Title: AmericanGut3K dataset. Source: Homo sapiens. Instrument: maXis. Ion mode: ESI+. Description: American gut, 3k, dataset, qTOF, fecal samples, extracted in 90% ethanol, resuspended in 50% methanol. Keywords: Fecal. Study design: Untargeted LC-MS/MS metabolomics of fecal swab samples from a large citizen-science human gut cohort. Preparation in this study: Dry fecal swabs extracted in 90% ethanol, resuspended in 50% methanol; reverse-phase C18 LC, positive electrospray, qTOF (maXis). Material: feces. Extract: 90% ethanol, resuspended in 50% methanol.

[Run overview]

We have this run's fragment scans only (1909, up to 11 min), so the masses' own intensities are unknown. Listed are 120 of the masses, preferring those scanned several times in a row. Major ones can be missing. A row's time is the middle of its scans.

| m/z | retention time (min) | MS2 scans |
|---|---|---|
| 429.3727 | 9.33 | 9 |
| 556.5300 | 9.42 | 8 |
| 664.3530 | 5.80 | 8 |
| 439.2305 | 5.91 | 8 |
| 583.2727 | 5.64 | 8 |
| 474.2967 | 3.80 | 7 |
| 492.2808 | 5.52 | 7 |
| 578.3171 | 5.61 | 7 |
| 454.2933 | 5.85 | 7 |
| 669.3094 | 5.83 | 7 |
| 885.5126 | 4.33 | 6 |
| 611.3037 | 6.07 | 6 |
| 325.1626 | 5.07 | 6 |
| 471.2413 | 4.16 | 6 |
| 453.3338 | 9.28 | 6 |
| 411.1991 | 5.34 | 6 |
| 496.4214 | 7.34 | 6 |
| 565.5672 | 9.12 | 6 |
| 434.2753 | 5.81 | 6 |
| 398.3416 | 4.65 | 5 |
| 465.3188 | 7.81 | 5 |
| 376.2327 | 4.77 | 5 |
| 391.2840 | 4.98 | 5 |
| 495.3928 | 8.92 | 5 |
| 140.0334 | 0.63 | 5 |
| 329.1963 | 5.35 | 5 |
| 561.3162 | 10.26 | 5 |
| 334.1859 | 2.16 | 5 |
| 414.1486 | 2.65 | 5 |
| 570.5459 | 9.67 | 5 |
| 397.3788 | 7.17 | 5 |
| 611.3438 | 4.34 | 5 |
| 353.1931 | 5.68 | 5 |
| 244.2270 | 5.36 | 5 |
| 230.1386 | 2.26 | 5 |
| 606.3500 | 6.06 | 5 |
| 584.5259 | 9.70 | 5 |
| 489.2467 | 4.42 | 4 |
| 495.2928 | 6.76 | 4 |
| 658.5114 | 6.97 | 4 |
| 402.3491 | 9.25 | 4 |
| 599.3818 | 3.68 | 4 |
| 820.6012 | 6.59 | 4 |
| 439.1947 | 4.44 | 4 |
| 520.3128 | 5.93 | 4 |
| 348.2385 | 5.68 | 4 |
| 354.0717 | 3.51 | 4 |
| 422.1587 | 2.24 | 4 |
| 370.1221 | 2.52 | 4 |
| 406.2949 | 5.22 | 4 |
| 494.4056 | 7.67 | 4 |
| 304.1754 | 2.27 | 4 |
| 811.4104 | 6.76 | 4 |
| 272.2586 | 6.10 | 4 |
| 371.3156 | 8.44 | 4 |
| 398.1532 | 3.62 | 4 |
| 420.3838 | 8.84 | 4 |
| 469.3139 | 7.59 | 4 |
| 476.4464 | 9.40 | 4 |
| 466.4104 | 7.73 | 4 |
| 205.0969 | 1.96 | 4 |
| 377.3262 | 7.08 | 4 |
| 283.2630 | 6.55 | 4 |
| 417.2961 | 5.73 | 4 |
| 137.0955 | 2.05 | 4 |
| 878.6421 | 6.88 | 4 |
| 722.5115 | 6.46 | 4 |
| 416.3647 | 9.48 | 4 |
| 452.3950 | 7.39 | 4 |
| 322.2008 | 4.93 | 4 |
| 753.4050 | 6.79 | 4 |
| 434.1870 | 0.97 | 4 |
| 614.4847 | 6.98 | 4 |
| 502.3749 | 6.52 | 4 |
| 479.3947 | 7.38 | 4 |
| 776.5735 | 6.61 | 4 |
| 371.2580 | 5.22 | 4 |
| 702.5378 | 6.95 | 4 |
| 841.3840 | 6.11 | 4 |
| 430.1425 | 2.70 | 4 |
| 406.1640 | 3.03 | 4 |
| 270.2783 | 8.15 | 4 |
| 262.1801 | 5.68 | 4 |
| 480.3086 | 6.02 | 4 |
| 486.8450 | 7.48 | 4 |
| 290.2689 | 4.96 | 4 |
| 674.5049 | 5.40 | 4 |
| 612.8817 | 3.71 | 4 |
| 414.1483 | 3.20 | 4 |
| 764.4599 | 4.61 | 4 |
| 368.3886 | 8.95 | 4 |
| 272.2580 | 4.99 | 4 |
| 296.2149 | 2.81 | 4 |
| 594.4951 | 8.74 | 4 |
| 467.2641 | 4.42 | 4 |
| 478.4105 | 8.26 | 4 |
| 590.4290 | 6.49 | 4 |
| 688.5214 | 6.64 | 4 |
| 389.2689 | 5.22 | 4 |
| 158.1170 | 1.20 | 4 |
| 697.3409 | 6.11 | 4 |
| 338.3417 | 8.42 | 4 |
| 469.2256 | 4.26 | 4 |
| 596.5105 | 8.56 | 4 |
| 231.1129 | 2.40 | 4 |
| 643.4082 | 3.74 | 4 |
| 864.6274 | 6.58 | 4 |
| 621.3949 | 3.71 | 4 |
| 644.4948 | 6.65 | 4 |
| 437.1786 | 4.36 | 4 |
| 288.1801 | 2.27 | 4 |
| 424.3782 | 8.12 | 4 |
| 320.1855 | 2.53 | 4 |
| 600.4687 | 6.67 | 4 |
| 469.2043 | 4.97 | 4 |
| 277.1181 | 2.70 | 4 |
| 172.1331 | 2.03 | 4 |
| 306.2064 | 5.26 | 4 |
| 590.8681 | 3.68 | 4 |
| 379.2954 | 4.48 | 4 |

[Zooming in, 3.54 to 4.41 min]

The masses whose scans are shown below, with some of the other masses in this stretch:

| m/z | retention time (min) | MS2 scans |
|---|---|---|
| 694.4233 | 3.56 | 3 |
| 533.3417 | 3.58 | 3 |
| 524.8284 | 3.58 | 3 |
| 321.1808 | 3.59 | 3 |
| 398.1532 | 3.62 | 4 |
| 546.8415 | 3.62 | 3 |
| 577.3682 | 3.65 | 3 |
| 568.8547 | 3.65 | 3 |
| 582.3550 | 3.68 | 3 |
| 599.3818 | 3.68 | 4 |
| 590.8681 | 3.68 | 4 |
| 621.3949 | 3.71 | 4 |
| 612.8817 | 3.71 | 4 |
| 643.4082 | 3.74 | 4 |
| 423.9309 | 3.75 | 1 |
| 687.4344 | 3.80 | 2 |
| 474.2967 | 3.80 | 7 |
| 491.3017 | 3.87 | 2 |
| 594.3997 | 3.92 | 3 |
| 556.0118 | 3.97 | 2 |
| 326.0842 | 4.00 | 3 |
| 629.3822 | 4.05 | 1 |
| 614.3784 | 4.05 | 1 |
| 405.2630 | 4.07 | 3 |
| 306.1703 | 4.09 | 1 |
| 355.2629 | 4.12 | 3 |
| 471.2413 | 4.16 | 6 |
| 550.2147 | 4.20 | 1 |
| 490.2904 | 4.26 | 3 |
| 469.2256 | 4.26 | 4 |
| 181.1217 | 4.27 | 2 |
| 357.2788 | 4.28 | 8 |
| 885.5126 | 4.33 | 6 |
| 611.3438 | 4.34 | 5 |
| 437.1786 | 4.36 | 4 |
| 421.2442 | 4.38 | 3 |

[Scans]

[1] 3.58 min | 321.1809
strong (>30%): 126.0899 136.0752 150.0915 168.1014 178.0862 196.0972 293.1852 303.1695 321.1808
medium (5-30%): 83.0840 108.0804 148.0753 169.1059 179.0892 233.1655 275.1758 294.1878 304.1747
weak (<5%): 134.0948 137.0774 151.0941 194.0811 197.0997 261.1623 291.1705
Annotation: Likely formula C17H24N2O4 ([M+H]+, ion C17H25N2O4+). Estimated probability 0.91.
Assigned peaks: 321.1808 C17H25N2O4+ precursor; 303.1695 C17H23N2O3+ (H2O lost); 293.1852 C16H25N2O3+ (CO lost); 275.1758 C16H23N2O2+ (CH2O2 lost); 233.1655 C14H21N2O+ (C3H4O3 lost); 196.0972 C10H14NO3+; 178.0862 C10H12NO2+; 168.1014 C9H14NO2+; 150.0915 C9H12NO+; 148.0753 C9H10NO+; 136.0752 C8H10NO+; 108.0804 C7H10N+

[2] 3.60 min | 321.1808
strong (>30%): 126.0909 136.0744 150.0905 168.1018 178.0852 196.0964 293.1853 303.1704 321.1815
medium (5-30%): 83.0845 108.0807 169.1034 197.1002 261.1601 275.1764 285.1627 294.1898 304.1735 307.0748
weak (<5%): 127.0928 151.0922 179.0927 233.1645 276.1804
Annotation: Likely formula C17H24N2O4 ([M+H]+, ion C17H25N2O4+). Estimated probability 0.91.
Assigned peaks: 321.1815 C17H25N2O4+ precursor; 303.1704 C17H23N2O3+ (H2O lost); 293.1853 C16H25N2O3+ (CO lost); 275.1764 C16H23N2O2+ (CH2O2 lost); 261.1601 C15H21N2O2+ (C2H4O2 lost); 233.1645 C14H21N2O+ (C3H4O3 lost); 196.0964 C10H14NO3+; 178.0852 C10H12NO2+; 168.1018 C9H14NO2+; 150.0905 C9H12NO+; 136.0744 C8H10NO+; 126.0909 C7H12NO+; 108.0807 C7H10N+; 83.0845 C6H11+

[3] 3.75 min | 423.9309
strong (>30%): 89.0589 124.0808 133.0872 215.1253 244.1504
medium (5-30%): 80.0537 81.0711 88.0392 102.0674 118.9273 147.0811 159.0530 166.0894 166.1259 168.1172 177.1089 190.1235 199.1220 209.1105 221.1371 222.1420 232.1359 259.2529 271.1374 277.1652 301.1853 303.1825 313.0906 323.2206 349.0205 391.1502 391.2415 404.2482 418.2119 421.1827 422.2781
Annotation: By mass alone: 89.0589 C4H9O2+, 88.0392 C3H6NO2+. Commonly read as 89.0589 (polyethylene glycol unit), though other structures fit.

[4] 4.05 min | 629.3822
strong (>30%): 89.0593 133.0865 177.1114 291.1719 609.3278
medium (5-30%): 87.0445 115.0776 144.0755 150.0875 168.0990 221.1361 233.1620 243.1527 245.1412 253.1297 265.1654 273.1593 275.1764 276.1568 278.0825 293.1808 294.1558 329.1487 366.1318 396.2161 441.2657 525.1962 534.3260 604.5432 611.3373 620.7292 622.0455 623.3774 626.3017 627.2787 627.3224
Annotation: By mass alone: 144.0755 C5H10N3O2+, 133.0865 C6H13O3+, 89.0593 C4H9O2+, 87.0445 C4H7O2+. Commonly read as 133.0865 (polyethylene glycol unit), 89.0593 (polyethylene glycol unit), though other structures fit.

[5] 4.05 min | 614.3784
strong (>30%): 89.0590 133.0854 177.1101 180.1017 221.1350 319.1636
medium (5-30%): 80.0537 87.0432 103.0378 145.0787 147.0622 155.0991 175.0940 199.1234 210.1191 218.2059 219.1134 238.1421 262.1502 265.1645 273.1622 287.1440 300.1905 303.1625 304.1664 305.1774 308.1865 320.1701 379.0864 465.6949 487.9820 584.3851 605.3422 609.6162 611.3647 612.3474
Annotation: Best ion formula, uncertain: C32H57NO8P+. This scan alone may not settle the call.

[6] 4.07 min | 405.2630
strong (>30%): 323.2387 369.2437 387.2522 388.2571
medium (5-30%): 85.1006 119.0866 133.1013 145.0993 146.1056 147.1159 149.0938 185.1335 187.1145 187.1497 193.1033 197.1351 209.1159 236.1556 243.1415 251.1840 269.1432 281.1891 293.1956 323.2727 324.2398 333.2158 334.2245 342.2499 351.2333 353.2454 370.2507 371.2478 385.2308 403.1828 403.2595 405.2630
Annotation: Ion formula C24H37O5+; adduct and structure open. Estimated probability 1.00. Likely class: Steroids and steroid derivatives.
Assigned peaks: 387.2522 C24H35O4+ (H2O lost); 370.2507 C24H34O3+•; 369.2437 C24H33O3+ (2 H2O lost); 351.2333 C24H31O2+ (3 H2O lost); 251.1840 C12H27O5+; 209.1159 C12H17O3+; 147.1159 C11H15+; 133.1013 C10H13+; 85.1006 C6H13+

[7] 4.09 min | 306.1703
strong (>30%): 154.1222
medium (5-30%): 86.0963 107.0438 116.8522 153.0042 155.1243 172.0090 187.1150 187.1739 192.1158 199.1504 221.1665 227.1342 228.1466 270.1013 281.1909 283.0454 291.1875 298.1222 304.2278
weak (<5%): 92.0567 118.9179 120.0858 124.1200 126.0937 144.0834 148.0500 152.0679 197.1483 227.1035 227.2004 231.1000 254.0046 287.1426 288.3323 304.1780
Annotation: Likely formula C17H23NO4 ([M+H]+, ion C17H24NO4+). Estimated probability 0.82.
Assigned peaks: 231.1000 C14H15O3+ (C3H9NO lost); 154.1222 C9H16NO+; 86.0963 C5H12N+

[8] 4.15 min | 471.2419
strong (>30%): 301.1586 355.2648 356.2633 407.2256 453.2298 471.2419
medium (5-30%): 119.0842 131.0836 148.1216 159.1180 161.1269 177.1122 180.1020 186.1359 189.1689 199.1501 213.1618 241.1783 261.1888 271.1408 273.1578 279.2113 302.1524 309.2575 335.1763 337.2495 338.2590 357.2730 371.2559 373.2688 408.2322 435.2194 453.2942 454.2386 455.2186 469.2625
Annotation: Ion formula C24H39O7S+; adduct and structure open. Estimated probability 0.94. Likely class: Steroids and steroid derivatives.
Assigned peaks: 471.2419 C24H39O7S+ precursor; 454.2386 C24H38O6S+•; 453.2298 C24H37O6S+ (H2O lost); 435.2194 C24H35O5S+ (2 H2O lost); 408.2322 C23H36O4S+•; 407.2256 C23H35O4S+ (CH2O2 + H2O lost); 371.2559 C24H35O3+; 355.2648 C21H39O2S+; 309.2575 C23H33+; 279.2113 C21H27+; 261.1888 C14H29O2S+; 241.1783 C14H25O3+; 199.1501 C12H23S+

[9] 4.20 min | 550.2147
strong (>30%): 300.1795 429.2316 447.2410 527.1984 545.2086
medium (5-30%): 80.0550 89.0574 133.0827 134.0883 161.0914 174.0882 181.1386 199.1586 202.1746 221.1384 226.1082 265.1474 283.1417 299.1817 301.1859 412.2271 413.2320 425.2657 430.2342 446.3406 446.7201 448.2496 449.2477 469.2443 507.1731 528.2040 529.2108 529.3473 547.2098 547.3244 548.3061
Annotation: Mass differences fit C12H20O10 to 226.1082. By mass alone: 161.0914 C6H13N2O3+.

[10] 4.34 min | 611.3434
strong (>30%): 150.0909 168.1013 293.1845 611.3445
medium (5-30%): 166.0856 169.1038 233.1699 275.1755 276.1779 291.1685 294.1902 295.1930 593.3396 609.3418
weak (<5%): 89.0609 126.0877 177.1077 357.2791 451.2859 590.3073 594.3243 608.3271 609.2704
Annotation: Likely formula C33H46N4O7 ([M+H]+, ion C33H47N4O7+). Estimated probability 0.78. Likely class: Tetrapyrroles and derivatives. This scan alone may not settle the call.
Assigned peaks: 293.1845 C16H25N2O3+; 291.1685 C16H23N2O3+; 275.1755 C16H23N2O2+; 168.1013 C9H14NO2+; 166.0856 C9H12NO2+; 150.0909 C9H12NO+

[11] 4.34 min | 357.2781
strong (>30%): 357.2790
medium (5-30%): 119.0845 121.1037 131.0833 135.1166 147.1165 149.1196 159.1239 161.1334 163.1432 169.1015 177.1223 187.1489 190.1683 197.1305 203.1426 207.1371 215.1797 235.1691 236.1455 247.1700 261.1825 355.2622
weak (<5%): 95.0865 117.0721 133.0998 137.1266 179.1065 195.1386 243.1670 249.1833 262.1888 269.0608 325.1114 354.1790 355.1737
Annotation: Ion formula C24H37O2+; adduct and structure open.

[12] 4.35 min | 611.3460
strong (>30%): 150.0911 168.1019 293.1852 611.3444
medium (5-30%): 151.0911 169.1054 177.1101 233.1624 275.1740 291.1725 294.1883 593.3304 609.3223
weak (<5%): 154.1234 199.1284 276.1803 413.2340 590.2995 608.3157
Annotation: Likely formula C33H46N4O7 ([M+H]+, ion C33H47N4O7+). This scan alone may not settle the call. Estimated probability 0.75.
Assigned peaks: 611.3444 C33H47N4O7+ precursor; 593.3304 C33H45N4O6+ (H2O lost); 293.1852 C16H25N2O3+; 275.1740 C16H23N2O2+; 168.1019 C9H14NO2+; 150.0911 C9H12NO+

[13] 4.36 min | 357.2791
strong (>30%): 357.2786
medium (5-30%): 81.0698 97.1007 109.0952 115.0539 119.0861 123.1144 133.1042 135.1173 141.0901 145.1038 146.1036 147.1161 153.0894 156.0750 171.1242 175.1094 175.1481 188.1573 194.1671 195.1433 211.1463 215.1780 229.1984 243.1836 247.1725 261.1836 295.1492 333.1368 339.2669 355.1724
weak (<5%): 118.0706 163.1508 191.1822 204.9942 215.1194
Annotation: Best ion formula, uncertain: C24H37O2+.

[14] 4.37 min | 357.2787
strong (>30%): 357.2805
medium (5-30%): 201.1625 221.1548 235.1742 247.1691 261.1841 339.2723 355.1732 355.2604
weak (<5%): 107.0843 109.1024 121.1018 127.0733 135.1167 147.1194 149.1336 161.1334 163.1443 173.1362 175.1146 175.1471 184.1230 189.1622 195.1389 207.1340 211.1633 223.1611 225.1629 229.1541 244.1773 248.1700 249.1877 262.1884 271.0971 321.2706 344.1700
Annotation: Ion formula C24H37O2+; adduct and structure open.

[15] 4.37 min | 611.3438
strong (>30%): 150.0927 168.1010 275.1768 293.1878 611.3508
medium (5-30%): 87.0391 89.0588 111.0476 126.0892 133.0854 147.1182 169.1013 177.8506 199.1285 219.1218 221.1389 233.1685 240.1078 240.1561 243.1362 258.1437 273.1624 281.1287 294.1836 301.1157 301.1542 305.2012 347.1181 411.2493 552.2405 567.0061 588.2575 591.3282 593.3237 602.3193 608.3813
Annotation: By mass alone: 89.0588 C4H9O2+. Commonly read as 89.0588 (polyethylene glycol unit), though other structures fit.

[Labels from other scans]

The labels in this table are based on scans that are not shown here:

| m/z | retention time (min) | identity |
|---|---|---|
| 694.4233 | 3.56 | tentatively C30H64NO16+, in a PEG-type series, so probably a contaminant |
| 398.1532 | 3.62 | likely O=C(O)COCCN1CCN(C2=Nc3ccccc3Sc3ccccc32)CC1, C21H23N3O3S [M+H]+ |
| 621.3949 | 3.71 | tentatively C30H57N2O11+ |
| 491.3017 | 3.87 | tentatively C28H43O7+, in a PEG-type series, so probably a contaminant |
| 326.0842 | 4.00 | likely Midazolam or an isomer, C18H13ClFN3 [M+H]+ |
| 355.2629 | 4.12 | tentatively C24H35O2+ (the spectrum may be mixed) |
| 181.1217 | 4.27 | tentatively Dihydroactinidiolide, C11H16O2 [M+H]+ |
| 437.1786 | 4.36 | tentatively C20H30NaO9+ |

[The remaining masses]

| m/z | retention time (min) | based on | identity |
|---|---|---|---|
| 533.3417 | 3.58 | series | likely a PEG-type polymer or detergent, one of a series 44.026 Da apart in neutral mass |
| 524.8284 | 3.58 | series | likely a PEG-type polymer or detergent, one of a series 44.026 Da apart in neutral mass |
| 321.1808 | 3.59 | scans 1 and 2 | probably C17H24N2O4 [M+H]+ |
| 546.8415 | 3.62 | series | likely a PEG-type polymer or detergent, one of a series 44.026 Da apart in neutral mass |
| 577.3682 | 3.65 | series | likely a PEG-type polymer or detergent, one of a series 44.026 Da apart in neutral mass |
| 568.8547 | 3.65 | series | likely a PEG-type polymer or detergent, one of a series 44.026 Da apart in neutral mass |
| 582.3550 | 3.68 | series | likely a PEG-type polymer or detergent, one of a series 44.026 Da apart in neutral mass |
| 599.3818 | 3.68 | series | likely a PEG-type polymer or detergent, one of a series 44.026 Da apart in neutral mass |
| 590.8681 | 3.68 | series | likely a PEG-type polymer or detergent, one of a series 44.026 Da apart in neutral mass |
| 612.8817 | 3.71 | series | likely a PEG-type polymer or detergent, one of a series 44.026 Da apart in neutral mass |
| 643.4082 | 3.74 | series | likely a PEG-type polymer or detergent, one of a series 44.026 Da apart in neutral mass |
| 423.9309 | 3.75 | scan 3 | not assigned |
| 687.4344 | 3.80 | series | likely a PEG-type polymer or detergent, one of a series 44.026 Da apart in neutral mass |
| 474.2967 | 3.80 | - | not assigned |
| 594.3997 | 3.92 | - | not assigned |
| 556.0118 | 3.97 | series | likely a PEG-type polymer or detergent, one of a series 44.026 Da apart in neutral mass |
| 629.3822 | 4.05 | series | likely a PEG-type polymer or detergent, one of a series 44.026 Da apart in neutral mass |
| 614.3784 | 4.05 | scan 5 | tentatively C32H57NO8P+ |
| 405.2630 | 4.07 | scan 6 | C24H37O5+ |
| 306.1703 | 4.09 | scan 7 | probably C17H23NO4 [M+H]+ |
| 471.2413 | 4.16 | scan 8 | C24H39O7S+ |
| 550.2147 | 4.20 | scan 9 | not assigned |
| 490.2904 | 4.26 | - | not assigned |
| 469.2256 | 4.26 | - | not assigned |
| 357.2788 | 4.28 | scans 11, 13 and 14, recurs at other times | probably C24H37O2+ (perhaps background, or a peak's tail) |
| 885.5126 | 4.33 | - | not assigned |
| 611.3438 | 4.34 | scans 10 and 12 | probably C33H46N4O7 [M+H]+ |
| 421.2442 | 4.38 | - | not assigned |